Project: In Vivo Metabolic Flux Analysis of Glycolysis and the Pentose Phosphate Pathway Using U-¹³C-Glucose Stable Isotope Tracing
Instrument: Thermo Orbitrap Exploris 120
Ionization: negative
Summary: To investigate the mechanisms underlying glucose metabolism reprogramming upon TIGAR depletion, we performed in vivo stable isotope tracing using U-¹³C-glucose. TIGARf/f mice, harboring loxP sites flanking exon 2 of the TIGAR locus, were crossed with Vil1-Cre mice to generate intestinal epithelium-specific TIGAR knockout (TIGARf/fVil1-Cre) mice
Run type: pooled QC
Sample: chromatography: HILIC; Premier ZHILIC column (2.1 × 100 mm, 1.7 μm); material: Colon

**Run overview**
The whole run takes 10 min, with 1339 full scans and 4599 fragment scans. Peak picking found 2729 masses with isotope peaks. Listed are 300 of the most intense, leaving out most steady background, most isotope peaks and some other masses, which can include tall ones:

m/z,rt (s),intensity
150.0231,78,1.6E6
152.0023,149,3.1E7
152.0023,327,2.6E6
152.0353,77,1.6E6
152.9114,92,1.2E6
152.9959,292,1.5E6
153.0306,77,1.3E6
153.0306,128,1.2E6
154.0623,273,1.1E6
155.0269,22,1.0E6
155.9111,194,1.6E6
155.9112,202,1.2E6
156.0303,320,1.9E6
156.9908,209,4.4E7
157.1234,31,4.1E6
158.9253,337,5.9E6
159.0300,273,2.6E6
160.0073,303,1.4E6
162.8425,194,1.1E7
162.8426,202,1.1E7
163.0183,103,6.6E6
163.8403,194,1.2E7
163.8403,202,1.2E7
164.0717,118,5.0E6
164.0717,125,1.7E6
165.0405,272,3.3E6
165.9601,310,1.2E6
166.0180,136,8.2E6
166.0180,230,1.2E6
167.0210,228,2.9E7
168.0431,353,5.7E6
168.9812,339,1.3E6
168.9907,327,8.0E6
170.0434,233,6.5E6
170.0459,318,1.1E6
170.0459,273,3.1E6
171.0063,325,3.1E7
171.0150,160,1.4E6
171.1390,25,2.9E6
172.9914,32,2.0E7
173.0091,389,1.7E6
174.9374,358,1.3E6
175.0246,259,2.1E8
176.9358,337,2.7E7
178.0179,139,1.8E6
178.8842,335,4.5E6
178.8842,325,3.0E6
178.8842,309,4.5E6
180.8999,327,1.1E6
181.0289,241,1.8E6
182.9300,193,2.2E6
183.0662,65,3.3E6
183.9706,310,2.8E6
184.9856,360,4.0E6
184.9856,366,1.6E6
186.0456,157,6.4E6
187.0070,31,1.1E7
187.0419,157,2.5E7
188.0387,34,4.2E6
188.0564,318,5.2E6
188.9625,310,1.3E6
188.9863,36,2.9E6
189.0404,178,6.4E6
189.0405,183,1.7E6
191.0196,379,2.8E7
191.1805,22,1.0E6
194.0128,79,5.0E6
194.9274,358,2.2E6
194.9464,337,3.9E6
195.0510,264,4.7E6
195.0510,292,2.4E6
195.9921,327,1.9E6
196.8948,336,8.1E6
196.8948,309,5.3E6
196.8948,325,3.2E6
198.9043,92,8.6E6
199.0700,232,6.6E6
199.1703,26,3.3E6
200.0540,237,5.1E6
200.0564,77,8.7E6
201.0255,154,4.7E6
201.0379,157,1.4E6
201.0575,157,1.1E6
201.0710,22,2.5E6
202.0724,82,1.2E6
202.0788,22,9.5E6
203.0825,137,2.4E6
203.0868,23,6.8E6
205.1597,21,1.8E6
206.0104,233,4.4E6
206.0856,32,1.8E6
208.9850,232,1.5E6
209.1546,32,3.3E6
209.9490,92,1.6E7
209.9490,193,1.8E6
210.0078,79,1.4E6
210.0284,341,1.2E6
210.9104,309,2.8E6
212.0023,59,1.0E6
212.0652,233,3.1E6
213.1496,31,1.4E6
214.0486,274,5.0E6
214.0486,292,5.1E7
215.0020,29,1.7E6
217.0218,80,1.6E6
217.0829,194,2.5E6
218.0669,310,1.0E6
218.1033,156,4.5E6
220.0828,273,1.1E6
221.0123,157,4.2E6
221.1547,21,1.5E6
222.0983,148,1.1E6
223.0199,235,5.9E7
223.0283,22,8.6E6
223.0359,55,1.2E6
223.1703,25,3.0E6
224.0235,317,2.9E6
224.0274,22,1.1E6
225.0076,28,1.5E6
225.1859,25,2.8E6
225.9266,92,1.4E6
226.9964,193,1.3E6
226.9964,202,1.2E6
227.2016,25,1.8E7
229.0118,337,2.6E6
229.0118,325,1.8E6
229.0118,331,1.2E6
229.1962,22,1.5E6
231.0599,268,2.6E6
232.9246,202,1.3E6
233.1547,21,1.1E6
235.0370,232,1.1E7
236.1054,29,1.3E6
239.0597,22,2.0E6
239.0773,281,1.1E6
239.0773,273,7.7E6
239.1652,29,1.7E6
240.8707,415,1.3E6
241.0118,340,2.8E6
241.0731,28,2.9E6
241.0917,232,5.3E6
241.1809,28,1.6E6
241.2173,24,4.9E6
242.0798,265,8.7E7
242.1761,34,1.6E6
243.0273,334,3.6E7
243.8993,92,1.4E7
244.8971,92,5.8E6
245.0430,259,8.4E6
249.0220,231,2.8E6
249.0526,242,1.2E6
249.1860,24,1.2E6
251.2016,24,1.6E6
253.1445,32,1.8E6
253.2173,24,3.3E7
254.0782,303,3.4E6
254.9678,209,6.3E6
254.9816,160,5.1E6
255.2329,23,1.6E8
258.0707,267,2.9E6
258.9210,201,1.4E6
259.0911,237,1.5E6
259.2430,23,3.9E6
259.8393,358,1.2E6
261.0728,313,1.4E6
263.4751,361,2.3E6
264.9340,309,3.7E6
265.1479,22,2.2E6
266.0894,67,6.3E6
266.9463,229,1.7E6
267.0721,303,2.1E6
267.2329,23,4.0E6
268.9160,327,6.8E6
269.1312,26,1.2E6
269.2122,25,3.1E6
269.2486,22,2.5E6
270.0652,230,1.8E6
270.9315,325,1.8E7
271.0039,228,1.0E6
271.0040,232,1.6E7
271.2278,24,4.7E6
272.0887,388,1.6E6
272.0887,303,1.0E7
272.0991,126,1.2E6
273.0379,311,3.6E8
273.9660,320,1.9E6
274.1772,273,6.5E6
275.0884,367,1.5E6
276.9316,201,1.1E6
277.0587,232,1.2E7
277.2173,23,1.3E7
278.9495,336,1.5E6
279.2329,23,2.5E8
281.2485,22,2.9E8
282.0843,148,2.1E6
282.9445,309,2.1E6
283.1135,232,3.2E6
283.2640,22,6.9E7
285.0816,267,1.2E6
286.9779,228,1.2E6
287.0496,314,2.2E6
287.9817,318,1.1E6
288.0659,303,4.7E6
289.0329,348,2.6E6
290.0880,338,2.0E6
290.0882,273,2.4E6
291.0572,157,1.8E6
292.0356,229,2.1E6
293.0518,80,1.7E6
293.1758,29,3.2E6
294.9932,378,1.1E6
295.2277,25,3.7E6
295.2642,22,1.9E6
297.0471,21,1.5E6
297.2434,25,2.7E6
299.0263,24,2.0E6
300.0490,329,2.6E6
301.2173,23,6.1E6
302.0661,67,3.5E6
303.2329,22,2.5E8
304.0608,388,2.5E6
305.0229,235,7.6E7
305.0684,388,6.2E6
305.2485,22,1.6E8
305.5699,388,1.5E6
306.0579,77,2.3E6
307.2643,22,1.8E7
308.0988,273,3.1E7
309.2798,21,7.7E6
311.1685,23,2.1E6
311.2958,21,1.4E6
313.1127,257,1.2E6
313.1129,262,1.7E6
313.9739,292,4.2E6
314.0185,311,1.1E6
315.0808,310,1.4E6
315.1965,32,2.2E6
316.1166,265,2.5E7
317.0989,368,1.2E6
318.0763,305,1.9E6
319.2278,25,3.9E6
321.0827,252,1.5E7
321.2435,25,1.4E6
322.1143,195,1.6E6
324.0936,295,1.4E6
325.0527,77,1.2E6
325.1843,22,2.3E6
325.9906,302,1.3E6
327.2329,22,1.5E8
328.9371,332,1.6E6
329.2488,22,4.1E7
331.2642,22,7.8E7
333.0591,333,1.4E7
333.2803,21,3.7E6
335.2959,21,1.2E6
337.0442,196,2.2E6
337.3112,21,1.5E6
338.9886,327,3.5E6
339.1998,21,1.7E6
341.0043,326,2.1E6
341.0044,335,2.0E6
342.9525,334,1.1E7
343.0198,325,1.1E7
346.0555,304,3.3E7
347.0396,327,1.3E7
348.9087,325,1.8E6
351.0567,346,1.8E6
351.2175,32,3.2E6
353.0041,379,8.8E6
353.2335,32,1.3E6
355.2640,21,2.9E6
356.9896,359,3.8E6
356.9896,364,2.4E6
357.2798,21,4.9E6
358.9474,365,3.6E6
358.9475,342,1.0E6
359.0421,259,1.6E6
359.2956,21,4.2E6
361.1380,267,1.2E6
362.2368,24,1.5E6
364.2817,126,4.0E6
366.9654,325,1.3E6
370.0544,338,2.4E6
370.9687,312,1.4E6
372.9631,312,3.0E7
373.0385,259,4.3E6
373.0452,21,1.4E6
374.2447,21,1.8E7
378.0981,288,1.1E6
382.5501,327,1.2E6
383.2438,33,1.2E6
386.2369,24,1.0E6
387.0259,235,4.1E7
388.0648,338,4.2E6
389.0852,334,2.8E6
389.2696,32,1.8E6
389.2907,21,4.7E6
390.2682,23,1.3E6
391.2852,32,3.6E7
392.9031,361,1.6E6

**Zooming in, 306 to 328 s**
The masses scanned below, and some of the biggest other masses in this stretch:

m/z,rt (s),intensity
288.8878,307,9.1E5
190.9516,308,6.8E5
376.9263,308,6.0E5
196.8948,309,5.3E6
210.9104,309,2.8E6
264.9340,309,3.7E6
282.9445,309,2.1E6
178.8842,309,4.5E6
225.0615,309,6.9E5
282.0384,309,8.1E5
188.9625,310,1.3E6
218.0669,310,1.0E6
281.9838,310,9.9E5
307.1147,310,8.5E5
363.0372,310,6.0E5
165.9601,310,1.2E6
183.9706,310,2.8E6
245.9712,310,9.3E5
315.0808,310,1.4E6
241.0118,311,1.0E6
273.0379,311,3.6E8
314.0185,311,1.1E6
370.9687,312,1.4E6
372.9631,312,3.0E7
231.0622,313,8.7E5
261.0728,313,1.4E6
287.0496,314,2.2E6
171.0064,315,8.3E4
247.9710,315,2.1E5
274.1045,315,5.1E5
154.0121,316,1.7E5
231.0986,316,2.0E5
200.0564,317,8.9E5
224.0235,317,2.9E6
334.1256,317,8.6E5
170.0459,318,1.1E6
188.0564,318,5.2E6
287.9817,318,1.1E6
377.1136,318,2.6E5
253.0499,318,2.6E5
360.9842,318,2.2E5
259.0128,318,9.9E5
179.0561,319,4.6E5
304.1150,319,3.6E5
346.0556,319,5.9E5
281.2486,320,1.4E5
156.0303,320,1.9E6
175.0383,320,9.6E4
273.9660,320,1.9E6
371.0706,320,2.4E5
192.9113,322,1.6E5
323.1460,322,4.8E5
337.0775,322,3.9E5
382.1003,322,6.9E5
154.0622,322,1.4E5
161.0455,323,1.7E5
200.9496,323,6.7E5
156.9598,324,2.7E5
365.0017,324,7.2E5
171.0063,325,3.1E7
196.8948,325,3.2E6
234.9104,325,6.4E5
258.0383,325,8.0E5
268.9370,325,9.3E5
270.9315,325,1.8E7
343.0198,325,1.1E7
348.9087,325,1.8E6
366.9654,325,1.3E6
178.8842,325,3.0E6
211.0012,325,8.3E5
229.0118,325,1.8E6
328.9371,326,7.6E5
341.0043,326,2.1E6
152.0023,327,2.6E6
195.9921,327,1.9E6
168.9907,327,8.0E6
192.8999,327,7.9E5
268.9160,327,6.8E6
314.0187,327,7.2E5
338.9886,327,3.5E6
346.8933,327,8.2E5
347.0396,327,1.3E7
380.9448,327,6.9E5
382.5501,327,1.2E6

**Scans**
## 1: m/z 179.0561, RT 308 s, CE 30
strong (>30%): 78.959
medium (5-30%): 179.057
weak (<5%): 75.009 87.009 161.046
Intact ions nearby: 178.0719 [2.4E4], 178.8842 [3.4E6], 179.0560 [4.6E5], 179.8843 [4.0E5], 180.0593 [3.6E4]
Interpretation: Tentative composition C6H11O6-. Some main peaks are unassigned, so the spectrum may be mixed. The spectrum may be mixed.

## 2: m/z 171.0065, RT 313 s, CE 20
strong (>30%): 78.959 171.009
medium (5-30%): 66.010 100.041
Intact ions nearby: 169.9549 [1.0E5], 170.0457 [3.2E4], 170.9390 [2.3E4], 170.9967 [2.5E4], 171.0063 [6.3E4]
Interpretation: Composition C3H8O6P-; not identified further.
Peaks: 78.959 = O3P- loss of C3H8O3

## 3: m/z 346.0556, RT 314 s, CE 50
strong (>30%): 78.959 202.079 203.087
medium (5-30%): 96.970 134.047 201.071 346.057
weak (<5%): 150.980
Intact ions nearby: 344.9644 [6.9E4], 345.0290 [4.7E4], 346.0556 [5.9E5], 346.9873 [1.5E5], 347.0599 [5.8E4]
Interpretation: [M-H]- of C10H14N5O7P; best candidate, uncertain: adenosine 5'-monophosphate, Nc1ncnc2c1ncn2C1OC(COP(=O)(O)O)C(O)C1O.
Peaks: 346.057 = precursor | 134.047 = C5H4N5- | 96.970 = H2O4P- | 78.959 = O3P-
Structure candidates for C10H14N5O7P [M-H]-, most likely first: 53% adenosine 5'-monophosphate, Nc1ncnc2c1ncn2C1OC(COP(=O)(O)O)C(O)C1O | 6% 3'-AMP, Nc1ncnc2c1ncn2C1OC(CO)C(OP(=O)(O)O)C1O | 5% 2'-Adenylic acid, Nc1ncnc2c1ncn2C1OC(CO)C(O)C1OP(=O)(O)O | 4% 9-(5-O-phosphono-ribofuranosyl)-9H-purin-2-amine, Nc1ncc2ncn(C3OC(COP(=O)(O)O)C(O)C3O)c2n1 | 32% other

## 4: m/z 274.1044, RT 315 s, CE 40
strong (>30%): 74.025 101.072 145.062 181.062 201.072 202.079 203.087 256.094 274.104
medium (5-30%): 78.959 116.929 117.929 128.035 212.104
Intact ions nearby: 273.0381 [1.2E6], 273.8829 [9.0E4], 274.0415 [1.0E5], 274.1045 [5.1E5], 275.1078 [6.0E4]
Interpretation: Tentative composition C10H16N3O6-. This ion alone may not settle the call. Some main peaks are unassigned, so the spectrum may be mixed.

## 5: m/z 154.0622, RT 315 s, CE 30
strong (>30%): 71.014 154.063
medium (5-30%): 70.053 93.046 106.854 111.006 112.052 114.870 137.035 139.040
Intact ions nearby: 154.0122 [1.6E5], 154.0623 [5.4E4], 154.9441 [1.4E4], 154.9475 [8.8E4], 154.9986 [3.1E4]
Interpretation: Composition C6H8N3O2-; not identified further. Class: Carboxylic acids and derivatives.
Peaks: 154.063 = precursor | 137.035 = C6H5N2O2- loss of NH3 | 112.052 = C4H6N3O- loss of C2H2O | 93.046 = C5H5N2- loss of CH3NO2 | 71.014 = C3H3O2- loss of C3H5N3

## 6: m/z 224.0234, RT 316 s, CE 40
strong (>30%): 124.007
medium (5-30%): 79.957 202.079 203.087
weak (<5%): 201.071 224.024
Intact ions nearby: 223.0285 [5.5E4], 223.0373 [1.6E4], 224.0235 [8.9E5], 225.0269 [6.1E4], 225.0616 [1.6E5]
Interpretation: [M-H]- of C6H11NO6S, probably succinoyltaurine, O=C(O)CCC(=O)NCCS(=O)(=O)O. Class: Fatty Acyls.
Peaks: 224.024 = precursor | 124.007 = C2H6NO3S- taurine
Structure candidates for C6H11NO6S [M-H]-, most likely first: 77% succinoyltaurine, O=C(O)CCC(=O)NCCS(=O)(=O)O | 23% other

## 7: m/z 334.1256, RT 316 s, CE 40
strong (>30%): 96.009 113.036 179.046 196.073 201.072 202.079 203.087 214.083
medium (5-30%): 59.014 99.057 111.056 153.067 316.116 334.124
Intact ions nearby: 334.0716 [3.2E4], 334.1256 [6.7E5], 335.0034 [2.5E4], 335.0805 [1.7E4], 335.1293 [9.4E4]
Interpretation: Likely Aspartylglycosamine, CC(=O)NC1C(NC(=O)CC(N)C(=O)O)OC(CO)C(O)C1O or a close isomer (C12H21N3O8, [M-H]-).
Peaks: 334.124 = precursor | 316.116 = C12H18N3O7- loss of H2O | 214.083 = C8H12N3O4- | 196.073 = C8H10N3O3- | 179.046 = C8H7N2O3- | 153.067 = C7H9N2O2- | 113.036 = C4H5N2O2- | 111.056 = C5H7N2O- | 99.057 = C4H7N2O- | 96.009 = C4H2NO2- | 59.014 = C2H3O2-
Structure candidates for C12H21N3O8 [M-H]-, most likely first: 21% Aspartylglycosamine, CC(=O)NC1C(NC(=O)CC(N)C(=O)O)OC(CO)C(O)C1O | 5% CC(=O)NC1C(O)C(O)C(CO)OC1C(C(N)=O)C(N)C(=O)O | 4% CC(=O)C1(NC(=O)CC(N)C(=O)O)OC(CO)C(O)C(O)C1N | 70% other

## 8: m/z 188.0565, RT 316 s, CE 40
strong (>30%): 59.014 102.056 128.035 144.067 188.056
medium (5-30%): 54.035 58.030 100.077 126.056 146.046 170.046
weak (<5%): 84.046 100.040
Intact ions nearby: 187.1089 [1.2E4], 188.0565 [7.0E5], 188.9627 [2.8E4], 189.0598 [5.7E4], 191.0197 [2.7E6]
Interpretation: Level 2: N-acetyl-dl-glutamic acid | C7H11NO5 | [M-H]- | CC(=O)NC(CCC(=O)O)C(=O)O. Compound class: Organic acids and derivatives / Carboxylic acids and derivatives.
Peaks: 188.056 = precursor | 170.046 = C7H8NO4- loss of H2O | 146.046 = C5H8NO4- loss of C2H2O | 144.067 = C6H10NO3- loss of CO2 | 128.035 = C5H6NO3- (piece *CC(NC(C)=O)C(=O)O) | 126.056 = C6H8NO2- loss of CH2O3 | 102.056 = C4H8NO2- loss of C3H2O3 | 100.077 = C5H10NO- loss of C2O4 | 100.040 = C4H6NO2- loss of C3H4O3 | 84.046 = C4H6NO- | 59.014 = C2H3O2- acetate or sugar cross-ring ion | 58.030 = C2H4NO-

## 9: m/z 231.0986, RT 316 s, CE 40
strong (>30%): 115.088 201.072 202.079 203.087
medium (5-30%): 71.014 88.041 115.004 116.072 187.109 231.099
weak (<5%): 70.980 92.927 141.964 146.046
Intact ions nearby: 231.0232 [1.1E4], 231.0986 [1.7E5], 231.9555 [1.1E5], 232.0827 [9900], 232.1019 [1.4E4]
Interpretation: Tentative composition C9H15N2O5-. The call may need more than this one scan. Some main peaks are unassigned, so the spectrum may be mixed.

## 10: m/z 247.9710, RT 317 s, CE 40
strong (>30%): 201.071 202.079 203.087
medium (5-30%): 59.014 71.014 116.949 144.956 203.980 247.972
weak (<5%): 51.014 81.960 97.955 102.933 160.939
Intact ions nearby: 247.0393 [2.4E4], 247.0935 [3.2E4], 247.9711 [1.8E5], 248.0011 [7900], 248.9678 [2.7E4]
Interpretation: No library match. No formula scored well. Fragments with one fitting formula: 71.014 C3H3O2-.

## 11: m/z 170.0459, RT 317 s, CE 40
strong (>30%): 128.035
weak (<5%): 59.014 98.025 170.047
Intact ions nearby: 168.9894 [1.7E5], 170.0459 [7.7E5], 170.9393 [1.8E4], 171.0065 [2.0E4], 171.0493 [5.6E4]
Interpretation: Appears at about the same time as scan 8, and the two masses fit one molecule, C7H11NO5, as [M-H]- there and [M-H-H2O]- here. So this ion is probably C7H8NO4-.
Peaks: 170.047 = precursor | 128.035 = C5H6NO3- loss of C2H2O | 59.014 = C2H3O2-

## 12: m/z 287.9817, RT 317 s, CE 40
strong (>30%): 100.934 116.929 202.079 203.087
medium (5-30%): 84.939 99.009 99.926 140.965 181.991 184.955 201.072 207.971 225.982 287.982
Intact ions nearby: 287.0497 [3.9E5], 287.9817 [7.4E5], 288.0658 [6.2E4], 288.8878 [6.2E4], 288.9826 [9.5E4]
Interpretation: Reads as inorganic or metal-containing ion.

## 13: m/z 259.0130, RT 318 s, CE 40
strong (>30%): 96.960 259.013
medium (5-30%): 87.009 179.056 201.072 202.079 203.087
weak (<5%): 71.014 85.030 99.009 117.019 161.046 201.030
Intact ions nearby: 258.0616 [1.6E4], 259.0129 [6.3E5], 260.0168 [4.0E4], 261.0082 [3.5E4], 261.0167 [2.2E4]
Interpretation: C6H11O9S-; most likely C6H12O9S as [M-H]-. No structure assigned.

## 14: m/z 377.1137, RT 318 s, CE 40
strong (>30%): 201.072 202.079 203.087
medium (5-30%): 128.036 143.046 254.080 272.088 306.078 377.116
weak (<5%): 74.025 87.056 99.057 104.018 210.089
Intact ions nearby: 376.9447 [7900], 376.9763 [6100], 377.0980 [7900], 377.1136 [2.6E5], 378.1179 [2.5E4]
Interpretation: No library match. Ranked ion formulas (unconfirmed): C21H17N2O5- 0.19. Fragments with one fitting formula: 143.046 C5H7N2O3-, 128.036 C5H6NO3-.

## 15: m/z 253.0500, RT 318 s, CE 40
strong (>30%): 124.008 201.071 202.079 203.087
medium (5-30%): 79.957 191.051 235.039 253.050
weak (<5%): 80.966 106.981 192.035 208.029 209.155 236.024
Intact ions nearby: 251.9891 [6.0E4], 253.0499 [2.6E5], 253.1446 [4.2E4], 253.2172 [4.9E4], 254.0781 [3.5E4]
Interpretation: [M-H]- of C7H14N2O6S; best candidate, uncertain: Glutaurine, NC(CCC(=O)NCCS(=O)(=O)O)C(=O)O. Some main peaks are unassigned, so the spectrum may be mixed.

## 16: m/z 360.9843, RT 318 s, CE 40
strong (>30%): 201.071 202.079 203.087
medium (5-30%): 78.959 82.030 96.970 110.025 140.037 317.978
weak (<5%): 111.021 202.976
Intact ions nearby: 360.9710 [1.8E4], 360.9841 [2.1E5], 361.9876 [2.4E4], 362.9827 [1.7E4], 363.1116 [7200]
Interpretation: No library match. No formula scored well. Neutral losses: HNCO to 317.978. Fragments with one fitting formula: 110.025 C5H4NO2-, 82.030 C4H4NO-.

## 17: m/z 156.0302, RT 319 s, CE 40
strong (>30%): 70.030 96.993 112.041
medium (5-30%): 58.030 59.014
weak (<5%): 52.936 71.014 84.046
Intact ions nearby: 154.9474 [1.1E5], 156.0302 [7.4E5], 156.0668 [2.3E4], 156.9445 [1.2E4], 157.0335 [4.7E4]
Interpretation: Composition C6H6NO4-; not identified further.
Peaks: 112.041 = C5H6NO2- loss of CO2 | 96.993 = C4HO3- loss of C2H5NO | 84.046 = C4H6NO- loss of C2O3 | 70.030 = C3H4NO- loss of C3H2O3 | 59.014 = C2H3O2- loss of C4H3NO2 | 58.030 = C2H4NO- loss of C4H2O3

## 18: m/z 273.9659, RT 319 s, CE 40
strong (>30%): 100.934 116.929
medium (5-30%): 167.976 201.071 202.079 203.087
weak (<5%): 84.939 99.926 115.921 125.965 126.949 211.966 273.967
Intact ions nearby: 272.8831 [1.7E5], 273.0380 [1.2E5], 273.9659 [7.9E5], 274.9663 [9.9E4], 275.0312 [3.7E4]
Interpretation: Reads as inorganic or metal-containing ion.

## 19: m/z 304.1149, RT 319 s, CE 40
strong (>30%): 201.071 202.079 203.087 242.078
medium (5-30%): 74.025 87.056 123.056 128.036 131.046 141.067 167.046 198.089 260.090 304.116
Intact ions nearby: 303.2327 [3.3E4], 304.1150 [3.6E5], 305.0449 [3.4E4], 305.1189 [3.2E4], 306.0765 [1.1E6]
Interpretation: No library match. No formula scored well. Fragments with one fitting formula: 141.067 C6H9N2O2-, 128.036 C5H6NO3-, 123.056 C6H7N2O-, 87.056 C3H7N2O-, 74.025 C2H4NO2-. Commonly read as 74.025 (glycinate), though other structures fit.

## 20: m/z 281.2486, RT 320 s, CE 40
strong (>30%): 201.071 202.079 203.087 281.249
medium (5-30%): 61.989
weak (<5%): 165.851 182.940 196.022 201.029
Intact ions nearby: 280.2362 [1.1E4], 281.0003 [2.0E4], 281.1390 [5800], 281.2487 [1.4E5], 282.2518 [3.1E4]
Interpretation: Composition C18H33O2-; not identified further. Some main peaks are unassigned, so the spectrum may be mixed.

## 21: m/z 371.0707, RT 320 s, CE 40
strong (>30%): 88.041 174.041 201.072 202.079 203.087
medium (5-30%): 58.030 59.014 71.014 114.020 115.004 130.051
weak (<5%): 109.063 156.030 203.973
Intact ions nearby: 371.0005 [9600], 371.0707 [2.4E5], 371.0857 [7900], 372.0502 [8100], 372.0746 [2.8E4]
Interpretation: Ion C18H15N2O5S-; neutral C18H16N2O5S, RDBE 12; structure open.
Peaks: 174.041 = C6H8NO5- | 156.030 = C6H6NO4- | 130.051 = C5H8NO3- | 115.004 = C4H3O4- | 114.020 = C4H4NO3- | 88.041 = C3H6NO2- | 71.014 = C3H3O2- | 59.014 = C2H3O2- | 58.030 = C2H4NO-

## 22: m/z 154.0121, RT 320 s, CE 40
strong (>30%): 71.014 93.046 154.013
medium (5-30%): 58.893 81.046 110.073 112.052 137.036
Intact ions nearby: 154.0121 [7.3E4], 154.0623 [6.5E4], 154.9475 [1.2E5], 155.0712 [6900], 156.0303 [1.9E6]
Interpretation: Composition C4H5NNaO4-; not identified further. This ion alone may not settle the call.

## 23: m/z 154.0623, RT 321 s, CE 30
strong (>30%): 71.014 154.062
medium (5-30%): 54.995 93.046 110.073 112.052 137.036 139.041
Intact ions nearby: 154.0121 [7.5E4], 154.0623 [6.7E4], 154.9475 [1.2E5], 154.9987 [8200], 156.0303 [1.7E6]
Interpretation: Composition C6H8N3O2-; not identified further. Class: Carboxylic acids and derivatives.
Peaks: 154.062 = precursor | 137.036 = C6H5N2O2- loss of NH3 | 112.052 = C4H6N3O- loss of C2H2O | 110.073 = C5H8N3- loss of CO2 | 93.046 = C5H5N2- loss of CH3NO2 | 71.014 = C3H3O2- loss of C3H5N3

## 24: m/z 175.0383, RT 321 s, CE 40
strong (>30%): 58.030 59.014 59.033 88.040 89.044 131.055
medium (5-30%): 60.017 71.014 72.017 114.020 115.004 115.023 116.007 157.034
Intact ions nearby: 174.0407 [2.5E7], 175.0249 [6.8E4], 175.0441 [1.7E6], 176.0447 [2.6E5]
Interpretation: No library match. No formula scored well. Fragments with one fitting formula: 71.014 C3H3O2-, 59.014 C2H3O2-, 58.030 C2H4NO-. The spectrum may be mixed.

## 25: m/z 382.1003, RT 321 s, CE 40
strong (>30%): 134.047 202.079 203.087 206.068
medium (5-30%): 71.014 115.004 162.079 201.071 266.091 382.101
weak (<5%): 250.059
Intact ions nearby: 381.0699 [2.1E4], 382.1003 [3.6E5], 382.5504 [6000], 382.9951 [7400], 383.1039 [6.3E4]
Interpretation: [M-H]- of C14H17N5O8, probably S-N6-succinyladenosine, O=C(O)CC(Nc1ncnc2c1ncn2C1OC(CO)C(O)C1O)C(=O)O. Class: Purine nucleosides.
Peaks: 382.101 = precursor | 206.068 = C8H8N5O2- | 162.079 = C7H8N5- | 134.047 = C5H4N5- deprotonated adenine | 115.004 = C4H3O4- (piece *C(CC(=O)O)C(=O)O) | 71.014 = C3H3O2-
Structure candidates for C14H17N5O8 [M-H]-, most likely first: 88% S-N6-succinyladenosine, O=C(O)CC(Nc1ncnc2c1ncn2C1OC(CO)C(O)C1O)C(=O)O | 12% other

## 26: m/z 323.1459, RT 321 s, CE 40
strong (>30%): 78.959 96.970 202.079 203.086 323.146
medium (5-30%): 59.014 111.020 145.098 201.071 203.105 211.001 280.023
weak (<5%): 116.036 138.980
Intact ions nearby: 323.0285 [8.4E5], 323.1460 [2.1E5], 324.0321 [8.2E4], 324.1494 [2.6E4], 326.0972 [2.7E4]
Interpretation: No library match. No formula scored well. Fragments with one fitting formula: 145.098 C6H13N2O2-, 111.020 C4H3N2O2-, 59.014 C2H3O2-. The spectrum may be mixed.

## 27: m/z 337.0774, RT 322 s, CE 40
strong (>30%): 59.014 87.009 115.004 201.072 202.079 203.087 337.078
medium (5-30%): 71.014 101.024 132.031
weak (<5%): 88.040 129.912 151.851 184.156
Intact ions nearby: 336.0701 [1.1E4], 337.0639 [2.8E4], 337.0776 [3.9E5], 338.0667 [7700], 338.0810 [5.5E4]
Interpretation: Tentative composition C12H17O11-. Some main peaks are unassigned, so the spectrum may be mixed.

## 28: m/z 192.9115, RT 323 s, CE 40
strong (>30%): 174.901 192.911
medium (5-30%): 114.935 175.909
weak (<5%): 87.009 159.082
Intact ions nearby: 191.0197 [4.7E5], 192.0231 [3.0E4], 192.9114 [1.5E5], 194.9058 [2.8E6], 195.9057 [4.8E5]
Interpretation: Reads as inorganic or metal-containing ion.

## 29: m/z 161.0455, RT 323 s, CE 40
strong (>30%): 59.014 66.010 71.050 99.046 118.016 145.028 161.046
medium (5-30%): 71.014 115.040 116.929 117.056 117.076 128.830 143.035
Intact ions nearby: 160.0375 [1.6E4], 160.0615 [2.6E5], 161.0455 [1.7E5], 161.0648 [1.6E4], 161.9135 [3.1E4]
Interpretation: Composition C6H9O5-; not identified further.
Peaks: 161.046 = precursor | 143.035 = C6H7O4- loss of H2O | 117.056 = C5H9O3- loss of CO2 | 115.040 = C5H7O3- loss of CH2O2 | 99.046 = C5H7O2- loss of CH2O3 | 71.050 = C4H7O- loss of C2H2O4 | 71.014 = C3H3O2- loss of C3H6O3 | 59.014 = C2H3O2-

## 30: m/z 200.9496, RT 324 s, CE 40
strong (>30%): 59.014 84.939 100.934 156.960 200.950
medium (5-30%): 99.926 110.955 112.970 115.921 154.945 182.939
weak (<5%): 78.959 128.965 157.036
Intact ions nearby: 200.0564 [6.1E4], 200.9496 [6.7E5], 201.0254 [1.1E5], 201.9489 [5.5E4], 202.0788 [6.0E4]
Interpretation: Reads as inorganic or metal-containing ion.

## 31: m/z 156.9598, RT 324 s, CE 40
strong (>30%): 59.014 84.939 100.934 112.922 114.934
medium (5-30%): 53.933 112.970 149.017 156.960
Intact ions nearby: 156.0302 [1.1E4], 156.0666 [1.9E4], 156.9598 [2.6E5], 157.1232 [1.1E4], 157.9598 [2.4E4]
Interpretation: Reads as inorganic or metal-containing ion.

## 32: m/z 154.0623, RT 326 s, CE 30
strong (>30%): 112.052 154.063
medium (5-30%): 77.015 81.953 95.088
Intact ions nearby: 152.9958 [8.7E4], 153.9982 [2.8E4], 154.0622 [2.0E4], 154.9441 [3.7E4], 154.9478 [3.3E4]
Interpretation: Composition C6H8N3O2-; not identified further.
Peaks: 154.063 = precursor | 112.052 = C4H6N3O- loss of C2H2O | 77.015 = C4HN2- loss of C2H7NO2

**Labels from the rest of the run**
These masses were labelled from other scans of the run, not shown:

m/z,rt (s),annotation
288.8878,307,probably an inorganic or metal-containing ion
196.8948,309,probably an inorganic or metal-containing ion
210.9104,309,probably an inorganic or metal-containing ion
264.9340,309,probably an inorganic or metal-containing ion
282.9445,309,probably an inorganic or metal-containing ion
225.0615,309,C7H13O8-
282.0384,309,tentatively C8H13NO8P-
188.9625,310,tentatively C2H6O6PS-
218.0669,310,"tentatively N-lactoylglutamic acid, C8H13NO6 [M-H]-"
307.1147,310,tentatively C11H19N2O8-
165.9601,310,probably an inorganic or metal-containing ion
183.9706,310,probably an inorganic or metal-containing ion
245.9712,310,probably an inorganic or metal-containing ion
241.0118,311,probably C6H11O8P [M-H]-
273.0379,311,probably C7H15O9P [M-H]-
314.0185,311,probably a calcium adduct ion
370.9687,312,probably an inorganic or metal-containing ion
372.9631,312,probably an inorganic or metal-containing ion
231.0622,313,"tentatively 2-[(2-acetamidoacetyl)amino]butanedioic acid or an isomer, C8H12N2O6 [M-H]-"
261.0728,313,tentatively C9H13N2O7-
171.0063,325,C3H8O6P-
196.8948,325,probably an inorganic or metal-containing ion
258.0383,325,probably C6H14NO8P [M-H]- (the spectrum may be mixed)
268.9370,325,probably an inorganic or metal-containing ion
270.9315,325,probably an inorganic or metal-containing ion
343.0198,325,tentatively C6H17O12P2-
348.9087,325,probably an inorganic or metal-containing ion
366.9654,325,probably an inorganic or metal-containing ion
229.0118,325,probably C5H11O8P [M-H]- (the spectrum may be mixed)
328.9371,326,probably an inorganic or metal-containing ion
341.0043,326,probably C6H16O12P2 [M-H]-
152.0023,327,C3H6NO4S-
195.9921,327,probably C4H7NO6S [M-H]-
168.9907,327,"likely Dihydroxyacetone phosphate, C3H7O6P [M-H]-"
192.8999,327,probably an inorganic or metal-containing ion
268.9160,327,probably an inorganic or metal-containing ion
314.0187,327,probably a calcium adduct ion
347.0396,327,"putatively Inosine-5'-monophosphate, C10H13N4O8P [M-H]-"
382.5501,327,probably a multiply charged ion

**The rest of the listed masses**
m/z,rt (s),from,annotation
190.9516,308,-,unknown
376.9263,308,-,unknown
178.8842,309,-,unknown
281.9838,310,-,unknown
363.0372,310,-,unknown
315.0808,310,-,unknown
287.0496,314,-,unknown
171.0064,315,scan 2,C3H8O6P-
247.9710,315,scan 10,unknown
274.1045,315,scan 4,tentatively C10H16N3O6- (the spectrum may be mixed)
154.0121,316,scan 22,probably C4H5NNaO4-
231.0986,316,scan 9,tentatively C9H15N2O5- (the spectrum may be mixed)
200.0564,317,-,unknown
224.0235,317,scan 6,"likely succinoyltaurine, C6H11NO6S [M-H]-"
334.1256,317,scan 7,"likely Aspartylglycosamine or an isomer, C12H21N3O8 [M-H]-"
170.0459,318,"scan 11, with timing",probably [M-H-H2O]- of the molecule that gives 188.0564 (putatively N-acetyl-dl-glutamic acid)
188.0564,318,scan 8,"putatively N-acetyl-dl-glutamic acid, C7H11NO5 [M-H]-"
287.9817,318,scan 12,probably an inorganic or metal-containing ion
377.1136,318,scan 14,unknown
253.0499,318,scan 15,"tentatively Glutaurine, C7H14N2O6S [M-H]- (the spectrum may be mixed)"
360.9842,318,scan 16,unknown
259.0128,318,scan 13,probably C6H12O9S [M-H]-
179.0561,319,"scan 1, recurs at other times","tentatively C6H11O6- (the spectrum may be mixed) (perhaps background, or a peak's tail)"
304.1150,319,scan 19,unknown
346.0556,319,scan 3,"tentatively adenosine 5'-monophosphate, C10H14N5O7P [M-H]-"
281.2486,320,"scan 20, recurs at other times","probably C18H33O2- (the spectrum may be mixed) (perhaps background, or a peak's tail)"
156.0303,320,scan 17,C6H6NO4-
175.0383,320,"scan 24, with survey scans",probably an isotope peak of 174.0407
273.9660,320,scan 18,probably an inorganic or metal-containing ion
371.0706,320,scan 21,C18H15N2O5S-
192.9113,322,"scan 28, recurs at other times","probably an inorganic or metal-containing ion (perhaps background, or a peak's tail)"
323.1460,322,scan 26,unknown
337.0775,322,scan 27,tentatively C12H17O11- (the spectrum may be mixed)
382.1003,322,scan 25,"likely S-N6-succinyladenosine, C14H17N5O8 [M-H]-"
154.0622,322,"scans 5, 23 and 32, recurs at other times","C6H8N3O2- (perhaps background, or a peak's tail)"
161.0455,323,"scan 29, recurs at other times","C6H9O5- (perhaps background, or a peak's tail)"
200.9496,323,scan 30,probably an inorganic or metal-containing ion
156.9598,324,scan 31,probably an inorganic or metal-containing ion
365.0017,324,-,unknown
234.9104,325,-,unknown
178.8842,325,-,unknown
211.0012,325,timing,probably [M-H-H2O]- of the molecule that gives 229.0118 (C5H11O8P)
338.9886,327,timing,probably [2M-H]- of the molecule that gives 168.9907 (likely Dihydroxyacetone phosphate)
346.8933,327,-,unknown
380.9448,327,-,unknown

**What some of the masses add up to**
- At 318 s, 2 masses probably come from one molecule, putatively N-acetyl-dl-glutamic acid (C7H11NO5): 188.0564 [M-H]- and 170.0459 [M-H-H2O]-.
- At 325 s, 2 masses probably come from one molecule, C5H11O8P: 229.0118 [M-H]- and 211.0012 [M-H-H2O]-.
- At 327 s, 2 masses probably come from one molecule, likely Dihydroxyacetone phosphate (C3H7O6P): 168.9907 [M-H]- and 338.9886 [2M-H]-.